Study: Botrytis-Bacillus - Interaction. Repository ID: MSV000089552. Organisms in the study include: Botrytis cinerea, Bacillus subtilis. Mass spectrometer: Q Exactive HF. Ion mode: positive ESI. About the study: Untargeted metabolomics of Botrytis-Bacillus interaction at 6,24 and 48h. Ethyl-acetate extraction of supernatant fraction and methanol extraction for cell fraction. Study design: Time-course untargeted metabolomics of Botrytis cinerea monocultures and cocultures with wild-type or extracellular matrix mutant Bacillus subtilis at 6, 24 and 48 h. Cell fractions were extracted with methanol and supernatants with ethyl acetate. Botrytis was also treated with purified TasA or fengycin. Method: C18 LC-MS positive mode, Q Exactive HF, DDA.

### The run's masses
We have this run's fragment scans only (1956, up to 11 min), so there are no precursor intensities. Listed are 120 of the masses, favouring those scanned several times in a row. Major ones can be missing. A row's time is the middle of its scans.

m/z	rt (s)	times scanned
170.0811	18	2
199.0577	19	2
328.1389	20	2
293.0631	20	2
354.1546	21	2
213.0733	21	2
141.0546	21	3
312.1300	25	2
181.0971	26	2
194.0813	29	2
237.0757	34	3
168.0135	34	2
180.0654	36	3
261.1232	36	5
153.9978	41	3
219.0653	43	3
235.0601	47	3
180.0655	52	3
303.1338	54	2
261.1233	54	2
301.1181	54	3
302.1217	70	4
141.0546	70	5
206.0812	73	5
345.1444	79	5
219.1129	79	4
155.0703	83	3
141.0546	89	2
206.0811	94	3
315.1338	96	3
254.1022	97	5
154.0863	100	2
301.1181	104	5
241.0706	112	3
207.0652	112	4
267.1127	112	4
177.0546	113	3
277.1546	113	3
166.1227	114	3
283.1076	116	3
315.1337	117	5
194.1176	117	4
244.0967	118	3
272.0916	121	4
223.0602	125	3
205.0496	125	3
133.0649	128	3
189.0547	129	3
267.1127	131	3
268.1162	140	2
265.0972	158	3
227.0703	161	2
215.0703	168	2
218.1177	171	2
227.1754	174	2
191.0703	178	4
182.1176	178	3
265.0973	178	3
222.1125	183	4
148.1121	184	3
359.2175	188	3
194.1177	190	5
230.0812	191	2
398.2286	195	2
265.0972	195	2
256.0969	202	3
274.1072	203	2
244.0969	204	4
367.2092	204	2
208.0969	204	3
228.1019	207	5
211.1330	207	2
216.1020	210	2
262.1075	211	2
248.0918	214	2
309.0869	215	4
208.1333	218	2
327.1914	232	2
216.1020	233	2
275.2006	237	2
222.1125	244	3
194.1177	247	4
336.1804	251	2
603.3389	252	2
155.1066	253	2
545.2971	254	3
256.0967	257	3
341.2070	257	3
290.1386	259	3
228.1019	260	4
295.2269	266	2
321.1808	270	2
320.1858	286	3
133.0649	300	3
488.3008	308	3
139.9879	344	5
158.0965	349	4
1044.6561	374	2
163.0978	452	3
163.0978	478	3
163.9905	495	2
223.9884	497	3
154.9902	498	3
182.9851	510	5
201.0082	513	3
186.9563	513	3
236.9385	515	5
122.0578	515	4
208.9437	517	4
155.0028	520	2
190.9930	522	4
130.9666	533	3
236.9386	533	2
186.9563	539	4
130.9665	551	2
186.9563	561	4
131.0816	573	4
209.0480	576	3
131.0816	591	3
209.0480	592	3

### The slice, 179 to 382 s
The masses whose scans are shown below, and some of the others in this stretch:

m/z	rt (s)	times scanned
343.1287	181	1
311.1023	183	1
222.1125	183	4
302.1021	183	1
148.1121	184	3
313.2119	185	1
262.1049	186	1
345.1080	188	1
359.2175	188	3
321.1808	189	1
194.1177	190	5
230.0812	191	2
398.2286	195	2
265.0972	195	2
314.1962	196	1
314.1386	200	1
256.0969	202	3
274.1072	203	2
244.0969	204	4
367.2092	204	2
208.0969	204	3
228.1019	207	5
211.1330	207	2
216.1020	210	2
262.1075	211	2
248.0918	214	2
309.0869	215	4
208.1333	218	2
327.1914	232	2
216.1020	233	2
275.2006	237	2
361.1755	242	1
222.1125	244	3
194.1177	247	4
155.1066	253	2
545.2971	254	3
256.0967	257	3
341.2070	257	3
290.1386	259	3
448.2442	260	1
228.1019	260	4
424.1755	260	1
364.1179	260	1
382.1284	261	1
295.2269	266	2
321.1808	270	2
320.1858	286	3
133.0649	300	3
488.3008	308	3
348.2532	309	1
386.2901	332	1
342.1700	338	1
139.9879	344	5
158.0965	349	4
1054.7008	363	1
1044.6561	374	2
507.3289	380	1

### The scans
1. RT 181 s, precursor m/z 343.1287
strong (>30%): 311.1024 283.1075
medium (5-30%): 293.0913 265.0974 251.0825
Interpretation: C18H19N2O5+; most likely C18H18N2O5 as [M+H]+. No structure assigned. Confidence 0.89.
Assigned peaks:
251.0825 C15H11N2O2+ (C3H8O3 lost)
265.0974 C16H13N2O2+ (C2H6O3 lost)
283.1075 C16H15N2O3+ (C2H4O2 lost)
311.1024 C17H15N2O4+ (CH4O lost)

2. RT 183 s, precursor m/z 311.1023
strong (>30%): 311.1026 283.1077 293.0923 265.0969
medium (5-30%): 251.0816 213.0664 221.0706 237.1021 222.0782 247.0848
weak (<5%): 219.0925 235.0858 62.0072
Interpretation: C17H15N2O4+; most likely C17H14N2O4 as [M+H]+. No structure assigned. Confidence 0.86.
Assigned peaks:
213.0664 C12H9N2O2+ (C5H6O2 lost)
219.0925 C15H11N2+ (C2H4O4 lost)
221.0706 C14H9N2O+ (C3H6O3 lost)
222.0782 C14H10N2O+•
237.1021 C15H13N2O+ (C2H2O3 lost)
251.0816 C15H11N2O2+ (C2H4O2 lost)
265.0969 C16H13N2O2+ (CH2O2 lost)
283.1077 C16H15N2O3+ (CO lost)
293.0923 C17H13N2O3+ (H2O lost)
311.1026 precursor

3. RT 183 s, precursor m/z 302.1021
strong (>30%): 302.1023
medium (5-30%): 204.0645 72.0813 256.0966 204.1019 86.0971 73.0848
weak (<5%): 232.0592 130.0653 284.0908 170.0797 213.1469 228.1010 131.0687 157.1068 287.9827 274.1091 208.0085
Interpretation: The ion is C16H16NO5+. Another ion of the same compound would help confirm this.

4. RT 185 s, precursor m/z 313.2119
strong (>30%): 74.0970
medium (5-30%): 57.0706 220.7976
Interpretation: Ion formula probably C16H29N2O4+. A better scan would help confirm this. Confidence 0.77.
Assigned peaks:
57.0706 C4H9+
74.0970 C4H12N+

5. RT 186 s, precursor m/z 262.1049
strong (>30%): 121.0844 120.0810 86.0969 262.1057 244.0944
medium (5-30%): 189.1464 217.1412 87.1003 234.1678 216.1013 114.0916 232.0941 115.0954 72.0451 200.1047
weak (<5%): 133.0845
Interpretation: C12H17NNaO4+; most likely C12H17NO4 as [M+Na]+. No structure assigned.

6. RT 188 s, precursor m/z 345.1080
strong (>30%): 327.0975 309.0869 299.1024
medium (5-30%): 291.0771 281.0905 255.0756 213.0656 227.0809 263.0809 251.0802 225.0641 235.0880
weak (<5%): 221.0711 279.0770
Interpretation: C17H17N2O6+; most likely C17H16N2O6 as [M+H]+. No structure assigned. Confidence 0.80.
Assigned peaks:
213.0656 C12H9N2O2+
221.0711 C14H9N2O+
235.0880 C15H11N2O+
279.0770 C16H11N2O3+
281.0905 C13H15NO6+•
291.0771 C17H11N2O3+ (3 H2O lost)
299.1024 C16H15N2O4+ (CH2O2 lost)
309.0869 C17H13N2O4+ (2 H2O lost)
327.0975 C17H15N2O5+ (H2O lost)
Ranked candidates for C17H16N2O6 [M+H]+:
O=C(O)c1cc2c([nH]c3ccccc32)c(C(=O)CC(O)C(O)CO)n1 (in silico), p=0.11
O=Cc1cc2c([nH]c3ccccc32)c(C(=O)C(O)C(O)C(O)CO)n1 (in silico), p=0.03
something else, p=0.86

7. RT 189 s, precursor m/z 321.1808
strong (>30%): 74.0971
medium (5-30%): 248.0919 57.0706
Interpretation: C17H25N2O4+; most likely C17H24N2O4 as [M+H]+. No structure assigned. Confidence 0.84.
Assigned peaks:
57.0706 C4H9+
74.0971 C4H12N+
248.0919 C13H14NO4+ (C4H11N lost)

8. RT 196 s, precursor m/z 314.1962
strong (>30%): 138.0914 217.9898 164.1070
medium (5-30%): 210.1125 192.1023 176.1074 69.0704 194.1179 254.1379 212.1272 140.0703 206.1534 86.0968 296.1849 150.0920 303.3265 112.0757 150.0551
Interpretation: C16H28NO5+; most likely C16H27NO5 as [M+H]+. No structure assigned. Confidence 0.92.
Assigned peaks:
69.0704 C5H9+
86.0968 C5H12N+
112.0757 C6H10NO+
138.0914 C8H12NO+
140.0703 C7H10NO2+
150.0551 C8H8NO2+
150.0920 C9H12NO+
164.1070 C10H14NO+
194.1179 C11H16NO2+
206.1534 C13H20NO+
210.1125 C11H16NO3+

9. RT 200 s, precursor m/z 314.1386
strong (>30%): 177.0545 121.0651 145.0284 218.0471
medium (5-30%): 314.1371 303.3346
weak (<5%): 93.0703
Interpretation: The ion is C18H20NO4+. Confidence 1.00. Class: Phenols.
Assigned peaks:
93.0703 C7H9+
121.0651 C8H9O+
145.0284 C9H5O2+
177.0545 C10H9O3+
314.1371 precursor

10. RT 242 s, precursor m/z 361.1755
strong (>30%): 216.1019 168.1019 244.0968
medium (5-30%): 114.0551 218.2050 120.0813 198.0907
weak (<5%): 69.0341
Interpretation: Formula C19H24N2O5 ([M+H]+), rings plus double bonds: 9. No structure assigned.
Assigned peaks:
69.0341 C4H5O+
114.0551 C5H8NO2+
120.0813 C8H10N+
168.1019 C9H14NO2+
216.1019 C13H14NO2+
244.0968 C14H14NO3+

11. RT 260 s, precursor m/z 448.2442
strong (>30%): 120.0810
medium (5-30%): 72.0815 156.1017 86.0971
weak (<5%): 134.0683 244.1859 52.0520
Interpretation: C23H34N3O6+; most likely C23H33N3O6 as [M+H]+. No structure assigned. Confidence 0.97.
Assigned peaks:
72.0815 C4H10N+
86.0971 C5H12N+
120.0810 C8H10N+
156.1017 C8H14NO2+

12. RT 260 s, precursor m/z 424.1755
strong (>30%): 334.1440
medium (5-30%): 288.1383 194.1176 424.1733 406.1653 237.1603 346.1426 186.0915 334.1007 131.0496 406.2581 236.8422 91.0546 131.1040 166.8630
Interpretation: C24H26NO6+; most likely C24H25NO6 as [M+H]+. No structure assigned. Confidence 0.71.
Assigned peaks:
91.0546 C7H7+
131.0496 C9H7O+
186.0915 C12H12NO+
194.1176 C11H16NO2+
288.1383 C20H18NO+
334.1440 C21H20NO3+ (C3H6O3 lost)
406.1653 C24H24NO5+ (H2O lost)
424.1733 precursor

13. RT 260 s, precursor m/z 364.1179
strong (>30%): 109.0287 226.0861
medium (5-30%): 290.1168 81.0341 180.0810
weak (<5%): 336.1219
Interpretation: The ion is C21H18NO5+. Confidence 0.97.
Assigned peaks:
81.0341 C5H5O+
109.0287 C6H5O2+
180.0810 C13H10N+
226.0861 C14H12NO2+

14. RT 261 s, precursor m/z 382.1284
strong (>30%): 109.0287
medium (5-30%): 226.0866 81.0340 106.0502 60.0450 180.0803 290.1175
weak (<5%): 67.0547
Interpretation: The ion is C21H20NO6+. Another ion of the same compound would help confirm this. Confidence 0.93.
Assigned peaks:
60.0450 C2H6NO+
67.0547 C5H7+
81.0340 C5H5O+
106.0502 C3H8NO3+
109.0287 C6H5O2+
180.0803 C13H10N+
226.0866 C14H12NO2+
290.1175 C19H16NO2+ (C2H4O4 lost)

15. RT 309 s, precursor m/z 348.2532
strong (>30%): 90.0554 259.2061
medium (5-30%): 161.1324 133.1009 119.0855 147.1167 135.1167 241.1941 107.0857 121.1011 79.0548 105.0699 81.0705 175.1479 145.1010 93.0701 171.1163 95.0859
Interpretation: Level 3: related to FA 18:4 amide of valine, with -C2H4 (-28.0313 Da). (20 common, 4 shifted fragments) That gives C21H33NO3 ([M+H]+). Reads as C2H4 fewer (chain two carbons shorter). The formula is firmer than the structure.
Assigned peaks:
79.0548 C6H7+
81.0705 C6H9+
90.0554 C3H8NO2+
93.0701 C7H9+
95.0859 C7H11+
105.0699 C8H9+
107.0857 C8H11+
119.0855 C9H11+
121.1011 C9H13+
133.1009 C10H13+
135.1167 C10H15+
145.1010 C11H13+
147.1167 C11H15+
161.1324 C12H17+
171.1163 C13H15+
175.1479 C13H19+
259.2061 C18H27O+ (C3H7NO2 lost)

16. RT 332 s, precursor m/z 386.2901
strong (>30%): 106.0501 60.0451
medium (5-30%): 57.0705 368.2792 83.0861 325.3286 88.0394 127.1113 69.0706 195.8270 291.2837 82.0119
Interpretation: C21H40NO5+; most likely C21H39NO5 as [M+H]+. No structure assigned. Confidence 0.94. Class: Carboxylic acids and derivatives.
Assigned peaks:
57.0705 C4H9+
60.0451 C2H6NO+
69.0706 C5H9+
83.0861 C6H11+
88.0394 C3H6NO2+
106.0501 C3H8NO3+
127.1113 C8H15O+
368.2792 C21H38NO4+ (H2O lost)

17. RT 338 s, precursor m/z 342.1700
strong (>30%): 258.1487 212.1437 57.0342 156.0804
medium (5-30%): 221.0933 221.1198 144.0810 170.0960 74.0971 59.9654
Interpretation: The ion is C20H24NO4+. Confidence 1.00.
Assigned peaks:
57.0342 C3H5O+
74.0971 C4H12N+
144.0810 C10H10N+
156.0804 C11H10N+
170.0960 C12H12N+
212.1437 C15H18N+
221.1198 C16H15N+•
258.1487 C16H20NO2+ (C4H4O2 lost)

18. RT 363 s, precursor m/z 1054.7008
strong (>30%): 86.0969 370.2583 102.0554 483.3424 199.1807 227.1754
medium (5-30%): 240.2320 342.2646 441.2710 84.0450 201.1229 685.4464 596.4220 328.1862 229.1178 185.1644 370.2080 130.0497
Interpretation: The ion is C53H96N7O14+. Confidence 0.95. Class: Carboxylic acids and derivatives.
Assigned peaks:
84.0450 C4H6NO+
86.0969 C5H12N+
102.0554 C4H8NO2+
130.0497 C5H8NO3+
185.1644 C10H21N2O+
199.1807 C11H23N2O+
201.1229 C9H17N2O3+
227.1754 C12H23N2O2+
240.2320 C15H30NO+
342.2646 C19H36NO4+
370.2080 C15H32NO9+
370.2583 C18H34N4O4+•

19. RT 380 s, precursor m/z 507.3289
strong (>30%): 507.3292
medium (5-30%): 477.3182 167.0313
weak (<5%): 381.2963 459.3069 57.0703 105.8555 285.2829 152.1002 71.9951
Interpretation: C27H48NaO7+; most likely C27H48O7 as [M+Na]+. No structure assigned. Confidence 0.97.
Assigned peaks:
57.0703 C4H9+
167.0313 C6H8NaO4+
477.3182 C26H46NaO6+ (CH2O lost)
507.3292 precursor

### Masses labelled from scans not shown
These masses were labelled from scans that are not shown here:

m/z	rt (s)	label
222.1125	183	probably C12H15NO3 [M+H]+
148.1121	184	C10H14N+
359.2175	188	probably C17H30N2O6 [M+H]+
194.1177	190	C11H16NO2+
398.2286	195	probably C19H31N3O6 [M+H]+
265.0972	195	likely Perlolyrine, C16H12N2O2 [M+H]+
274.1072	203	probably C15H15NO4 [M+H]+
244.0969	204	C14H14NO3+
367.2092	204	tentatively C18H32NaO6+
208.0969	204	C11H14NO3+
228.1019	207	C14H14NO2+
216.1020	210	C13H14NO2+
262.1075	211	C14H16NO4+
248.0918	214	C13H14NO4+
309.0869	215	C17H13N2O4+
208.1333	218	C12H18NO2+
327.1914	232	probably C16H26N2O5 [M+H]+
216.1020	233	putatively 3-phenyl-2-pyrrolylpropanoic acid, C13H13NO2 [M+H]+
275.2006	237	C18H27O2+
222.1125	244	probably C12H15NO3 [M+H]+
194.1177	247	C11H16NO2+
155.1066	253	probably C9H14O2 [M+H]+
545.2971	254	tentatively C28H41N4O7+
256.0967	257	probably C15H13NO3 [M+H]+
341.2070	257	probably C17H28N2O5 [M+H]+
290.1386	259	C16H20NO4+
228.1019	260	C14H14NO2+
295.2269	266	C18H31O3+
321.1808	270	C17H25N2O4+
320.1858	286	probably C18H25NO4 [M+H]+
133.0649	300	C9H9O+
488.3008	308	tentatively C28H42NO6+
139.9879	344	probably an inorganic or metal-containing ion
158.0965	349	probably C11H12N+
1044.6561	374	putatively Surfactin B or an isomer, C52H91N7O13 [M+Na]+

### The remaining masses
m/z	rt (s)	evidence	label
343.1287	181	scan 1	probably C18H18N2O5 [M+H]+
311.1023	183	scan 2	probably C17H14N2O4 [M+H]+
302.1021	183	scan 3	probably C16H16NO5+
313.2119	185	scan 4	tentatively C16H29N2O4+
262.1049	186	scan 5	probably C12H17NO4 [M+Na]+
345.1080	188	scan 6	probably C17H16N2O6 [M+H]+
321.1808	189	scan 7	probably C17H24N2O4 [M+H]+
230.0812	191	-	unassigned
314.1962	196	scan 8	probably C16H27NO5 [M+H]+
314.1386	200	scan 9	C18H20NO4+
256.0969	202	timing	probably [M+H-H2O]+ of the molecule that gives 274.1072 (C15H15NO4)
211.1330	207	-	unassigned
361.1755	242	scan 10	probably C19H24N2O5 [M+H]+
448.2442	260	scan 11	probably C23H33N3O6 [M+H]+
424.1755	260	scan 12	probably C24H25NO6 [M+H]+
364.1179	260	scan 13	C21H18NO5+
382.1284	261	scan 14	probably C21H20NO6+
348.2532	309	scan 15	probably C21H33NO3 [M+H]+
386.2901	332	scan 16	probably C21H39NO5 [M+H]+
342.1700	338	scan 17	C20H24NO4+
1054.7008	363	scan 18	C53H96N7O14+
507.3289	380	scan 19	probably C27H48O7 [M+Na]+

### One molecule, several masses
- At 203 s, 2 masses probably come from one molecule, C15H15NO4: 274.1072 [M+H]+ and 256.0969 [M+H-H2O]+.